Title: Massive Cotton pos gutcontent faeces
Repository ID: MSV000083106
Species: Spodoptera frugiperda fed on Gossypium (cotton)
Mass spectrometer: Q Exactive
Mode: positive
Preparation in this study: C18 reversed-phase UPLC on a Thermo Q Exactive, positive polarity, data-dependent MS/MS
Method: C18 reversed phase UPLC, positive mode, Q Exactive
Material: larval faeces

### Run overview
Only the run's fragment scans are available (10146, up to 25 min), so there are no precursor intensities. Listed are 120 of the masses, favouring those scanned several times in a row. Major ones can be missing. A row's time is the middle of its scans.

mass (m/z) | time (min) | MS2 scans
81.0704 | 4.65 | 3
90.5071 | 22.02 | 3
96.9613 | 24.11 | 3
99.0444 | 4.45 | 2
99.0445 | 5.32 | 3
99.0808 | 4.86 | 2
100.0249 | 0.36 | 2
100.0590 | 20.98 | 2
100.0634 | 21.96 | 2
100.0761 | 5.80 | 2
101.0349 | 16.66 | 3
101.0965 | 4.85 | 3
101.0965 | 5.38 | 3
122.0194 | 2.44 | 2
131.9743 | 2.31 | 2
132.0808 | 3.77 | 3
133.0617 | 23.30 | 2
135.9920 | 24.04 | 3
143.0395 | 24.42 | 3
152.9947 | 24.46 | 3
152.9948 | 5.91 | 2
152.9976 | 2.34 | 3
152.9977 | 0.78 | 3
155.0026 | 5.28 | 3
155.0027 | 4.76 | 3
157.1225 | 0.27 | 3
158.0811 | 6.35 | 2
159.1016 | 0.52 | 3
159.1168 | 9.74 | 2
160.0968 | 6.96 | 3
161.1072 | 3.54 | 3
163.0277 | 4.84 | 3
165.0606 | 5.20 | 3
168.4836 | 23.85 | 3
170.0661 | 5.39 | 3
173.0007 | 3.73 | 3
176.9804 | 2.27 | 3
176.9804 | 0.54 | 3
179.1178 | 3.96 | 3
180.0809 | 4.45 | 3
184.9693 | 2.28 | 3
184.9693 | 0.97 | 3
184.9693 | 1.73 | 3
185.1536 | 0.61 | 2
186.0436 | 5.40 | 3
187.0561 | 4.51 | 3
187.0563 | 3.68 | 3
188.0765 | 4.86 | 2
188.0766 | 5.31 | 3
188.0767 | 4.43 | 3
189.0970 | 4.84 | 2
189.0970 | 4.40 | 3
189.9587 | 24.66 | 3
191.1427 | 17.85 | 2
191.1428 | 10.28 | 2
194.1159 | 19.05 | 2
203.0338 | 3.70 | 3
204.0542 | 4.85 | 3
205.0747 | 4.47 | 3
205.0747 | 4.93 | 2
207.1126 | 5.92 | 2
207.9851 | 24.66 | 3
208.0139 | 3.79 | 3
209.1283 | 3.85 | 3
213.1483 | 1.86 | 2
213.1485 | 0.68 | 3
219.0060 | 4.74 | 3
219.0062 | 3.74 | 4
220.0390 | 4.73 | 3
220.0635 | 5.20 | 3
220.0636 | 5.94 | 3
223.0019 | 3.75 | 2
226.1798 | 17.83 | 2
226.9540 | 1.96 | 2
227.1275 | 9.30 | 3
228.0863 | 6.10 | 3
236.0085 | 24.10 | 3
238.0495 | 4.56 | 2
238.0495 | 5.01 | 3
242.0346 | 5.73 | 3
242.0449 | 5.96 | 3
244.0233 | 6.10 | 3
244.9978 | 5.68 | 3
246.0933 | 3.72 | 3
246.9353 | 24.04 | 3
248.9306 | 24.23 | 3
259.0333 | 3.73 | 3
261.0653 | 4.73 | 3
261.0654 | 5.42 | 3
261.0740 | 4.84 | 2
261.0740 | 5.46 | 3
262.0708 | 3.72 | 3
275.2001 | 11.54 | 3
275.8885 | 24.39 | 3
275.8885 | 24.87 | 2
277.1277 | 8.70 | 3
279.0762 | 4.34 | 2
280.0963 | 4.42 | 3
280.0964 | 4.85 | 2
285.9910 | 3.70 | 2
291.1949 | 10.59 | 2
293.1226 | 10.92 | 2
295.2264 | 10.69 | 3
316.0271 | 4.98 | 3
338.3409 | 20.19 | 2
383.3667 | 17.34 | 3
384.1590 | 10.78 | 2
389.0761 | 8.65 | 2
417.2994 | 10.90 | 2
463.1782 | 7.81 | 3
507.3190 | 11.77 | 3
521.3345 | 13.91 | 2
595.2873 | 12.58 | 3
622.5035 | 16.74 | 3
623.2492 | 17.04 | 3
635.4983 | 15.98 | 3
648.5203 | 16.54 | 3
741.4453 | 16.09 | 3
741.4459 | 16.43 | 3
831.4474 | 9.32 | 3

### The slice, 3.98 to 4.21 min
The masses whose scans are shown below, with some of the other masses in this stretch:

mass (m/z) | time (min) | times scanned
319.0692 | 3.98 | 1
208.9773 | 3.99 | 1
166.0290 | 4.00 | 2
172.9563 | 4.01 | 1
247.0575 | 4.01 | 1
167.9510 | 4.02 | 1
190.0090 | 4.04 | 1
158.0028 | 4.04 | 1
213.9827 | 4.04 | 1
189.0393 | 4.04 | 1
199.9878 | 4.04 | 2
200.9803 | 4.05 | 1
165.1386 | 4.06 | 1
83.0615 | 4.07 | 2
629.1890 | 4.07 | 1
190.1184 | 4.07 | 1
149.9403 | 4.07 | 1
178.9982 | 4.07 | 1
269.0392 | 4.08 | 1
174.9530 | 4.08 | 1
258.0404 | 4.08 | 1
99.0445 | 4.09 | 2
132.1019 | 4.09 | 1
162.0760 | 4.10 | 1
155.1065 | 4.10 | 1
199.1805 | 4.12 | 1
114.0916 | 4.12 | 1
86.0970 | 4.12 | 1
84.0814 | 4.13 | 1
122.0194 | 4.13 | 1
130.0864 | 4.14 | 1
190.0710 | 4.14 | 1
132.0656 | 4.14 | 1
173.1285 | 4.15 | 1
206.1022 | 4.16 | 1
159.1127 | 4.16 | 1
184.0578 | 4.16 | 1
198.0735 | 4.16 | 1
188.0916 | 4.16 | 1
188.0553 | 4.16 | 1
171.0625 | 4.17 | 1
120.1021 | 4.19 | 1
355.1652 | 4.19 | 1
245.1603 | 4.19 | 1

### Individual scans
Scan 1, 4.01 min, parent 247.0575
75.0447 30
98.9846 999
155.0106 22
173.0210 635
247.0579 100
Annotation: [M+H]+ of C6H15O8P, probably glycero-3-phospho-(1'-glycerol), O=P(O)(OCC(O)CO)OCC(O)CO.
Peaks:
- 98.9846 H4O4P+
- 173.0210 C3H10O6P+ (loss of C3H6O2)
- 247.0579 C6H16O8P+ (precursor)
Chance of each structure for C6H15O8P [M+H]+:
- glycero-3-phospho-(1'-glycerol), O=P(O)(OCC(O)CO)OCC(O)CO (0.72)
- O=P(O)(OCC(O)CO)OC(CO)CO (0.04)
- none of these (0.24)

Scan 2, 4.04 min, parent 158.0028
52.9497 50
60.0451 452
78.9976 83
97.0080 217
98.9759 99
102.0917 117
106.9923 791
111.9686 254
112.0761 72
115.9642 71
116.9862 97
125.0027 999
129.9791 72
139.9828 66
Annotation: No annotation.

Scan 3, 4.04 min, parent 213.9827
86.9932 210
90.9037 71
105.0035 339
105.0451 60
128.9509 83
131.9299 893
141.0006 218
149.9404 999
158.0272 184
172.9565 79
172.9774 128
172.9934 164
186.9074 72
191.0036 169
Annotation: Likely inorganic or metal-containing ion.

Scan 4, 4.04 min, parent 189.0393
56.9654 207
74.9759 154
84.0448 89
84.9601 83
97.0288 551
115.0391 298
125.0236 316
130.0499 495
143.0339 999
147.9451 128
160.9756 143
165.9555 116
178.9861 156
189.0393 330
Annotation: Ion formula C7H9O6+; adduct and structure open.
Peaks:
- 97.0288 C5H5O2+ (loss of C2H4O4)
- 115.0391 C5H7O3+ (loss of C2H2O3)
- 125.0236 C6H5O3+ (loss of CH2O2 + H2O)
- 143.0339 C6H7O4+ (loss of CH2O2)
- 189.0393 C7H9O6+ (precursor)

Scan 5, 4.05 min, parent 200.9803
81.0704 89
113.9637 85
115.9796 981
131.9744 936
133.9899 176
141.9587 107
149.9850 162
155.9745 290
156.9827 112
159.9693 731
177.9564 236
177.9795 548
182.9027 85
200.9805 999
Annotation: Likely inorganic or metal-containing ion.

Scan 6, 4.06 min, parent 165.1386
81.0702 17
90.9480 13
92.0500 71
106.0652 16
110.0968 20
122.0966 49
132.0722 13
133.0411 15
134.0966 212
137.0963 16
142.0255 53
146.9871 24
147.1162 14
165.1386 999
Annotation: Likely formula C10H16N2 ([M+H]+, ion C10H17N2+).
Peaks:
- 81.0702 C6H9+ (loss of C4H8N2)
- 92.0500 C6H6N+ (loss of C4H11N)
- 106.0652 C7H8N+ (loss of C3H9N)
- 110.0968 C7H12N+ (loss of C3H5N)
- 122.0966 C8H12N+ (loss of C2H5N)
- 134.0966 C9H12N+ (loss of CH5N)
- 165.1386 C10H17N2+ (precursor)

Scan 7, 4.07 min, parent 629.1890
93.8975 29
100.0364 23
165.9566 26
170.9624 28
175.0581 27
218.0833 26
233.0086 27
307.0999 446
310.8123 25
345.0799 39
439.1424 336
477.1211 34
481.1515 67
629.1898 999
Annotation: Likely formula C22H38O19 ([M+Na]+, ion C22H38NaO19+).
Peaks:
- 175.0581 C5H12NaO5+
- 307.0999 C10H20NaO9+
- 345.0799 C12H18NaO10+
- 439.1424 C15H28NaO13+
- 477.1211 C17H26NaO14+
- 629.1898 C22H38NaO19+ (precursor)
Chance of each structure for C22H38O19 [M+Na]+:
- COC1C(C(=O)O)OC(OC2C(OC3COC(OC(CO)C(O)C(O)CO)C(O)C3O)OCC(O)C2O)C(O)C1O (0.45)
- none of these (0.55)

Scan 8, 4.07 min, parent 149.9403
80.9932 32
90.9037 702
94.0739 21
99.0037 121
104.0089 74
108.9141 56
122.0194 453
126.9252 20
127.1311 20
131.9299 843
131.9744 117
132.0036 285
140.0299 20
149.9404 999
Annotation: Reads as iron adduct ion (FeC2H5NOCl+).

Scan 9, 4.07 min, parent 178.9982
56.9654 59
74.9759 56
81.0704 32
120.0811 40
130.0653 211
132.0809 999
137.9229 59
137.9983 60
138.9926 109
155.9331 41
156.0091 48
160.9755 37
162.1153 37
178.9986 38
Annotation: No confident match or formula.

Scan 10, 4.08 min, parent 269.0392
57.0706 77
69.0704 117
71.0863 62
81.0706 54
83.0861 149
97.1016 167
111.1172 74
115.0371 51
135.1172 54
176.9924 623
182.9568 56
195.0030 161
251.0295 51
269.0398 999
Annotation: Comes out with scan 1, and together they fit one molecule, C6H15O8P, as [M+H]+ there and [M+Na]+ here. That would make the ion C6H15NaO8P+.
Peaks:
- 57.0706 C4H9+
- 69.0704 C5H9+
- 71.0863 C5H11+
- 81.0706 C6H9+
- 83.0861 C6H11+
- 115.0371 C3H8NaO3+
- 176.9924 C3H7NaO5P+ (loss of C3H8O3)
- 195.0030 C3H9NaO6P+ (loss of C3H6O2)
- 251.0295 C6H13NaO7P+ (loss of H2O)
- 269.0398 C6H15NaO8P+ (precursor)
Chance of each structure for C6H15O8P [M+Na]+:
- glycero-3-phospho-(1'-glycerol), O=P(O)(OCC(O)CO)OCC(O)CO (0.41)
- bis(1,3-dihydroxypropan-2-yl) hydrogen phosphate, O=P(O)(OC(CO)CO)OC(CO)CO (0.08)
- none of these (0.51)

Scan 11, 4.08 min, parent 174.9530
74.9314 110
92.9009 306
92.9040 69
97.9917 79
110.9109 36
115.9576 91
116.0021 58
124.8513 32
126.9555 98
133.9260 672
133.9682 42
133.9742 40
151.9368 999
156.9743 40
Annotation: Likely inorganic or metal-containing ion.

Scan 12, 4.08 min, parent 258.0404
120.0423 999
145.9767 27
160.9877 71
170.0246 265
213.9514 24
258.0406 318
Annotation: Formula candidates: C11H10ClN3NaO+, score 0.10.

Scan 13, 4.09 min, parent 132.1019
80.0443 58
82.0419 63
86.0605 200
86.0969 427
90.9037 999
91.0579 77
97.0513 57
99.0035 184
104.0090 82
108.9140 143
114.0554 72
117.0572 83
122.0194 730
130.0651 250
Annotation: Likely formula C6H13NO2 ([M+H]+, ion C6H14NO2+). Some main peaks are unassigned, so the spectrum may be mixed.

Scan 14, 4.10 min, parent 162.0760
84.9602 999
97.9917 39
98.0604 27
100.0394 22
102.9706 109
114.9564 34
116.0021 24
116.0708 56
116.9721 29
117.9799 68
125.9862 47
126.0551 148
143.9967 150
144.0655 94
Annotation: Likely formula C6H11NO4 ([M+H]+, ion C6H12NO4+). Some main peaks are unassigned, so the spectrum may be mixed.

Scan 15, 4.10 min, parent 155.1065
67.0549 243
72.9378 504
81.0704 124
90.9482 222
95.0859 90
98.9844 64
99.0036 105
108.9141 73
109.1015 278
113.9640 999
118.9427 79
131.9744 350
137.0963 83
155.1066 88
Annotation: Likely formula C9H14O2 ([M+H]+, ion C9H15O2+). Some main peaks are unassigned, so the spectrum may be mixed.

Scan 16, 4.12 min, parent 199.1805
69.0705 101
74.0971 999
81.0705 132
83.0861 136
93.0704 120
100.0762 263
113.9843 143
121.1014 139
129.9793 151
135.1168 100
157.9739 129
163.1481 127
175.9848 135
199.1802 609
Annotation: Likely formula C11H22N2O ([M+H]+, ion C11H23N2O+). Likely class: Organic carbonic acids and derivatives.
Peaks:
- 69.0705 C5H9+
- 74.0971 C4H12N+
- 81.0705 C6H9+
- 83.0861 C6H11+
- 93.0704 C7H9+
- 100.0762 C5H10NO+ (loss of C6H13N)
- 121.1014 C9H13+
- 135.1168 C10H15+
- 199.1802 C11H23N2O+ (precursor)

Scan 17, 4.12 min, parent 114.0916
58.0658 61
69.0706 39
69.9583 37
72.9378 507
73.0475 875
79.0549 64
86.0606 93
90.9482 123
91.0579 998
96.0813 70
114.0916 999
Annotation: Ion formula C6H12NO+; adduct and structure open. Some main peaks are unassigned, so the spectrum may be mixed.

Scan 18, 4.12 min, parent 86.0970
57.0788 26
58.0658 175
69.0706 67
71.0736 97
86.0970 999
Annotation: Likely formula C5H11N ([M+H]+, ion C5H12N+).
Peaks:
- 58.0658 C3H8N+ (loss of C2H4)
- 69.0706 C5H9+ (loss of NH3)
- 86.0970 C5H12N+ (precursor)
Chance of each structure for C5H11N [M+H]+:
- 2-ethyl-3-methylaziridine, CCC1NC1C (0.18)
- 2-ethyl-2-methylaziridine, CCC1(C)CN1 (0.13)
- Piperidine, C1CCNCC1 (0.12)
- 3-methylbut-3-en-2-amine, C=C(C)C(C)N (0.09)
- 3-methylbut-1-en-1-amine, CC(C)C=CN (0.08)
- none of these (0.40)

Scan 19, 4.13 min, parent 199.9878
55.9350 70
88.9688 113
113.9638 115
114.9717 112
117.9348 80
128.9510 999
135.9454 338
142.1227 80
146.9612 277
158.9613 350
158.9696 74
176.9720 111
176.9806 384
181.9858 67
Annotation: Likely inorganic or metal-containing ion.

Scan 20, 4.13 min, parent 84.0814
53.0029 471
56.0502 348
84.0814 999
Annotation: Best ion formula, uncertain: C5H10N+.

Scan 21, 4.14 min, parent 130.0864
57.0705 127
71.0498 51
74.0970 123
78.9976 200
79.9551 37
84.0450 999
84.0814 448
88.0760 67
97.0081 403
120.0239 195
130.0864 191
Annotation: Ion formula C6H12NO2+; adduct and structure open.
Peaks:
- 57.0705 C4H9+ (loss of C2H3NO2)
- 71.0498 C4H7O+ (loss of C2H5NO)
- 74.0970 C4H12N+ (loss of C2O2)
- 84.0450 C4H6NO+ (loss of C2H6O)
- 84.0814 C5H10N+ (loss of CH2O2)
- 88.0760 C4H10NO+ (loss of C2H2O)
- 130.0864 C6H12NO2+ (precursor)

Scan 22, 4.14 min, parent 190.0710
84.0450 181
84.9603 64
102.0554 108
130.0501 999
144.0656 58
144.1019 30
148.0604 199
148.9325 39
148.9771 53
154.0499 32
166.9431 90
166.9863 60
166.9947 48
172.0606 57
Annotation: [M+H]+ of C7H11NO5, probably N-acetyl-dl-glutamic acid, CC(=O)NC(CCC(=O)O)C(=O)O.
Peaks:
- 84.0450 C4H6NO+
- 102.0554 C4H8NO2+ (loss of C3H4O3)
- 130.0501 C5H8NO3+ (loss of C2H4O2)
- 144.0656 C6H10NO3+ (loss of CH2O2)
- 148.0604 C5H10NO4+ (loss of C2H2O)
- 172.0606 C7H10NO4+ (loss of H2O)
Chance of each structure for C7H11NO5 [M+H]+:
- N-acetyl-dl-glutamic acid, CC(=O)NC(CCC(=O)O)C(=O)O (0.88)
- none of these (0.12)

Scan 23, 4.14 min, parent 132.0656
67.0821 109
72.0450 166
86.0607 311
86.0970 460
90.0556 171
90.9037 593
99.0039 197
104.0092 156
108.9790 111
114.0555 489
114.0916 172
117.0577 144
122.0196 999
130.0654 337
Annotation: Likely formula C5H9NO3 ([M+H]+, ion C5H10NO3+).

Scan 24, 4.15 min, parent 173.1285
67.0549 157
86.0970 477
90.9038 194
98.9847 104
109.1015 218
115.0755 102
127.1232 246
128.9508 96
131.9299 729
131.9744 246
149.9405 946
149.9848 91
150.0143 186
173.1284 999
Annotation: Ion formula C8H17N2O2+; adduct and structure open. This scan alone may not settle the call.

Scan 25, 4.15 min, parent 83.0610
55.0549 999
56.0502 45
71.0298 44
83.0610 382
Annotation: Likely formula C4H6N2 ([M+H]+, ion C4H7N2+).

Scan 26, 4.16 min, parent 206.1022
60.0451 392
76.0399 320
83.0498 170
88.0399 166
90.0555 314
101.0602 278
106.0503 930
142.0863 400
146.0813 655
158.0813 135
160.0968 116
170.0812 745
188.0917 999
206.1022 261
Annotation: Likely formula C8H15NO5 ([M+H]+, ion C8H16NO5+).
Peaks:
- 60.0451 C2H6NO+
- 76.0399 C2H6NO2+
- 83.0498 C5H7O+
- 88.0399 C3H6NO2+
- 90.0555 C3H8NO2+
- 101.0602 C5H9O2+
- 106.0503 C3H8NO3+
- 142.0863 C7H12NO2+ (loss of CH2O2 + H2O)
- 146.0813 C6H12NO3+ (loss of C2H4O2)
- 158.0813 C7H12NO3+ (loss of CH4O2)
- 160.0968 C7H14NO3+ (loss of CH2O2)
- 170.0812 C8H12NO3+ (loss of 2 H2O)
- 188.0917 C8H14NO4+ (loss of H2O)
- 206.1022 C8H16NO5+ (precursor)

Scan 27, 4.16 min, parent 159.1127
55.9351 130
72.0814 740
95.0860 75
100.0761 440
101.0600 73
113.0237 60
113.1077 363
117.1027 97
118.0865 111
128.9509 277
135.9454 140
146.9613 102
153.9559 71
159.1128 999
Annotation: Likely formula C7H14N2O2 ([M+H]+, ion C7H15N2O2+).
Peaks:
- 72.0814 C4H10N+ (loss of C3H5NO2)
- 100.0761 C5H10NO+ (loss of C2H5NO)
- 101.0600 C5H9O2+ (loss of C2H6N2)
- 113.1077 C6H13N2+ (loss of CH2O2)
- 117.1027 C5H13N2O+ (loss of C2H2O)
- 118.0865 C5H12NO2+ (loss of C2H3N)
- 159.1128 C7H15N2O2+ (precursor)
Chance of each structure for C7H14N2O2 [M+H]+:
- CC(=N)NC(C(=O)O)C(C)C (in silico) (0.16)
- none of these (0.84)

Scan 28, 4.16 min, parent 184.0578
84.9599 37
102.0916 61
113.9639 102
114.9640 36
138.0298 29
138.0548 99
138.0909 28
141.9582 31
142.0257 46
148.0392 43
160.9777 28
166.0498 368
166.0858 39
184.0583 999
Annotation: Elutes with scan 14, and the two masses fit one molecule, C6H11NO4, as [M+H]+ there and [M+Na]+ here. That would make the ion C6H11NNaO4+.

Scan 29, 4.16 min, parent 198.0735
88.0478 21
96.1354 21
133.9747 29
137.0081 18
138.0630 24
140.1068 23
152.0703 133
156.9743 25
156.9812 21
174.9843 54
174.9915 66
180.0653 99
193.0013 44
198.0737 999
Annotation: Ion formula C7H13NNaO4+; adduct and structure open. Another ion of the same compound would help confirm this.

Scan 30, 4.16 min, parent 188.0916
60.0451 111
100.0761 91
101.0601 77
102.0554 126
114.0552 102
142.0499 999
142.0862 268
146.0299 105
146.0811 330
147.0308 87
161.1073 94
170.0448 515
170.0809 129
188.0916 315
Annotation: Ion formula C8H14NO4+; adduct and structure open.
Peaks:
- 60.0451 C2H6NO+
- 100.0761 C5H10NO+ (loss of C3H4O3)
- 101.0601 C5H9O2+ (loss of C3H5NO2)
- 102.0554 C4H8NO2+ (loss of C4H6O2)
- 114.0552 C5H8NO2+ (loss of C3H6O2)
- 142.0499 C6H8NO3+ (loss of C2H6O)
- 142.0862 C7H12NO2+ (loss of CH2O2)
- 146.0811 C6H12NO3+ (loss of C2H2O)
- 170.0809 C8H12NO3+ (loss of H2O)
- 188.0916 C8H14NO4+ (precursor)

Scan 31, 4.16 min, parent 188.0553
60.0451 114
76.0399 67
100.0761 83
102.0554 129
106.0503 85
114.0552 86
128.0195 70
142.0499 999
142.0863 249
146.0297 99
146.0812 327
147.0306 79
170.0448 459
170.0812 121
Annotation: Best ion formula, uncertain: C7H10NO5+.
Peaks:
- 60.0451 C2H6NO+
- 76.0399 C2H6NO2+
- 100.0761 C5H10NO+ (loss of C2O4)
- 102.0554 C4H8NO2+ (loss of C3H2O3)
- 106.0503 C3H8NO3+ (loss of C4H2O2)
- 114.0552 C5H8NO2+ (loss of C2H2O3)
- 142.0499 C6H8NO3+ (loss of CH2O2)
- 170.0448 C7H8NO4+ (loss of H2O)

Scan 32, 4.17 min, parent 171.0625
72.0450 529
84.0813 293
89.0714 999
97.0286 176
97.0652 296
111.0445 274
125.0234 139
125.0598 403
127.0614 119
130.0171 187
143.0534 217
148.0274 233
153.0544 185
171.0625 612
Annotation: By mass alone: 125.0234 C6H5O3+, 97.0286 C5H5O2+.

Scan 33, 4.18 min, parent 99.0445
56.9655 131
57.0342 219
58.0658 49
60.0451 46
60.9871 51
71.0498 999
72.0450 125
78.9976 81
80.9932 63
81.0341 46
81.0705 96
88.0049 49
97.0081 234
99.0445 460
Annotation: Neutral losses: CO to 71.0498, C2H2O to 57.0342. By mass alone: 71.0498 C4H7O+, 57.0342 C3H5O+.

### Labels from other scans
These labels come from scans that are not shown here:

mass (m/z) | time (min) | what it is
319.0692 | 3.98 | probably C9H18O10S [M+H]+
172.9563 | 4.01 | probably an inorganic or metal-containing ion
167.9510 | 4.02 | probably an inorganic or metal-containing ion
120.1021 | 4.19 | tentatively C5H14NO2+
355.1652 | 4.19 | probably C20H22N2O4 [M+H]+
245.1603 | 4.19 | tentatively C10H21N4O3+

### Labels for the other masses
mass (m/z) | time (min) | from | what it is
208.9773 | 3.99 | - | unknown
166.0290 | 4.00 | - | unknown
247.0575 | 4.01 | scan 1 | likely glycero-3-phospho-(1'-glycerol), C6H15O8P [M+H]+
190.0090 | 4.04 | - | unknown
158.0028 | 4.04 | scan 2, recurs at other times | unknown (perhaps background, or a peak's tail)
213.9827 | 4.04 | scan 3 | probably an inorganic or metal-containing ion
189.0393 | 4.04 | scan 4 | C7H9O6+
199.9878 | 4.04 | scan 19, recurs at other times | probably an inorganic or metal-containing ion (perhaps background, or a peak's tail)
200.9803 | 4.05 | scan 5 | probably an inorganic or metal-containing ion
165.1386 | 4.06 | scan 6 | probably C10H16N2 [M+H]+
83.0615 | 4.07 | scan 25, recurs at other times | probably C4H6N2 [M+H]+ (perhaps background, or a peak's tail)
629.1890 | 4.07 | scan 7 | probably C22H38O19 [M+Na]+
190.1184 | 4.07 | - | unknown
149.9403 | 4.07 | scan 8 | probably an iron adduct ion
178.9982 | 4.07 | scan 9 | unknown
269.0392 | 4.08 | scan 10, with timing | probably [M+Na]+ of the molecule that gives 247.0575 (likely glycero-3-phospho-(1'-glycerol))
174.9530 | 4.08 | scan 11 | probably an inorganic or metal-containing ion
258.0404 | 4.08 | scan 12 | unknown
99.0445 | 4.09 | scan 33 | unknown
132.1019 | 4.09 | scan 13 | probably C6H13NO2 [M+H]+ (the spectrum may be mixed)
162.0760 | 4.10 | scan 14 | probably C6H11NO4 [M+H]+ (the spectrum may be mixed)
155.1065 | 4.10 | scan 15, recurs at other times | probably C9H14O2 [M+H]+ (the spectrum may be mixed) (perhaps background, or a peak's tail)
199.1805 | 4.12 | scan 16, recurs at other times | probably C11H22N2O [M+H]+ (perhaps background, or a peak's tail)
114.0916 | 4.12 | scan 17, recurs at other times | probably C6H12NO+ (the spectrum may be mixed) (perhaps background, or a peak's tail)
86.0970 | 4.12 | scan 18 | probably C5H11N [M+H]+
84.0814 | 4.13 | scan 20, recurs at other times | tentatively C5H10N+ (perhaps background, or a peak's tail)
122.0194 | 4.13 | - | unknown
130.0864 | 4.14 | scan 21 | C6H12NO2+
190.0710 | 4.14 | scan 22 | likely N-acetyl-dl-glutamic acid, C7H11NO5 [M+H]+
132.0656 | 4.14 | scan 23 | probably C5H9NO3 [M+H]+
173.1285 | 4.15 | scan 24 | probably C8H17N2O2+
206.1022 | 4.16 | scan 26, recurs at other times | probably C8H15NO5 [M+H]+ (perhaps background, or a peak's tail)
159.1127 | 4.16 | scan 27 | probably C7H14N2O2 [M+H]+
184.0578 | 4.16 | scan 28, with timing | probably [M+Na]+ of the molecule that gives 162.0760 (C6H11NO4)
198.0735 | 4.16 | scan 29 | probably C7H13NNaO4+
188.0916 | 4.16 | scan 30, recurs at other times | C8H14NO4+ (perhaps background, or a peak's tail)
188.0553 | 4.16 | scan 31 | tentatively C7H10NO5+
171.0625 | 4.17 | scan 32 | unknown

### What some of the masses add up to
- At 4.01 min, 2 masses probably come from one molecule, likely glycero-3-phospho-(1'-glycerol) (C6H15O8P): 247.0575 [M+H]+ and 269.0392 [M+Na]+.
- At 4.10 min, 2 masses probably come from one molecule, C6H11NO4: 162.0760 [M+H]+ and 184.0578 [M+Na]+.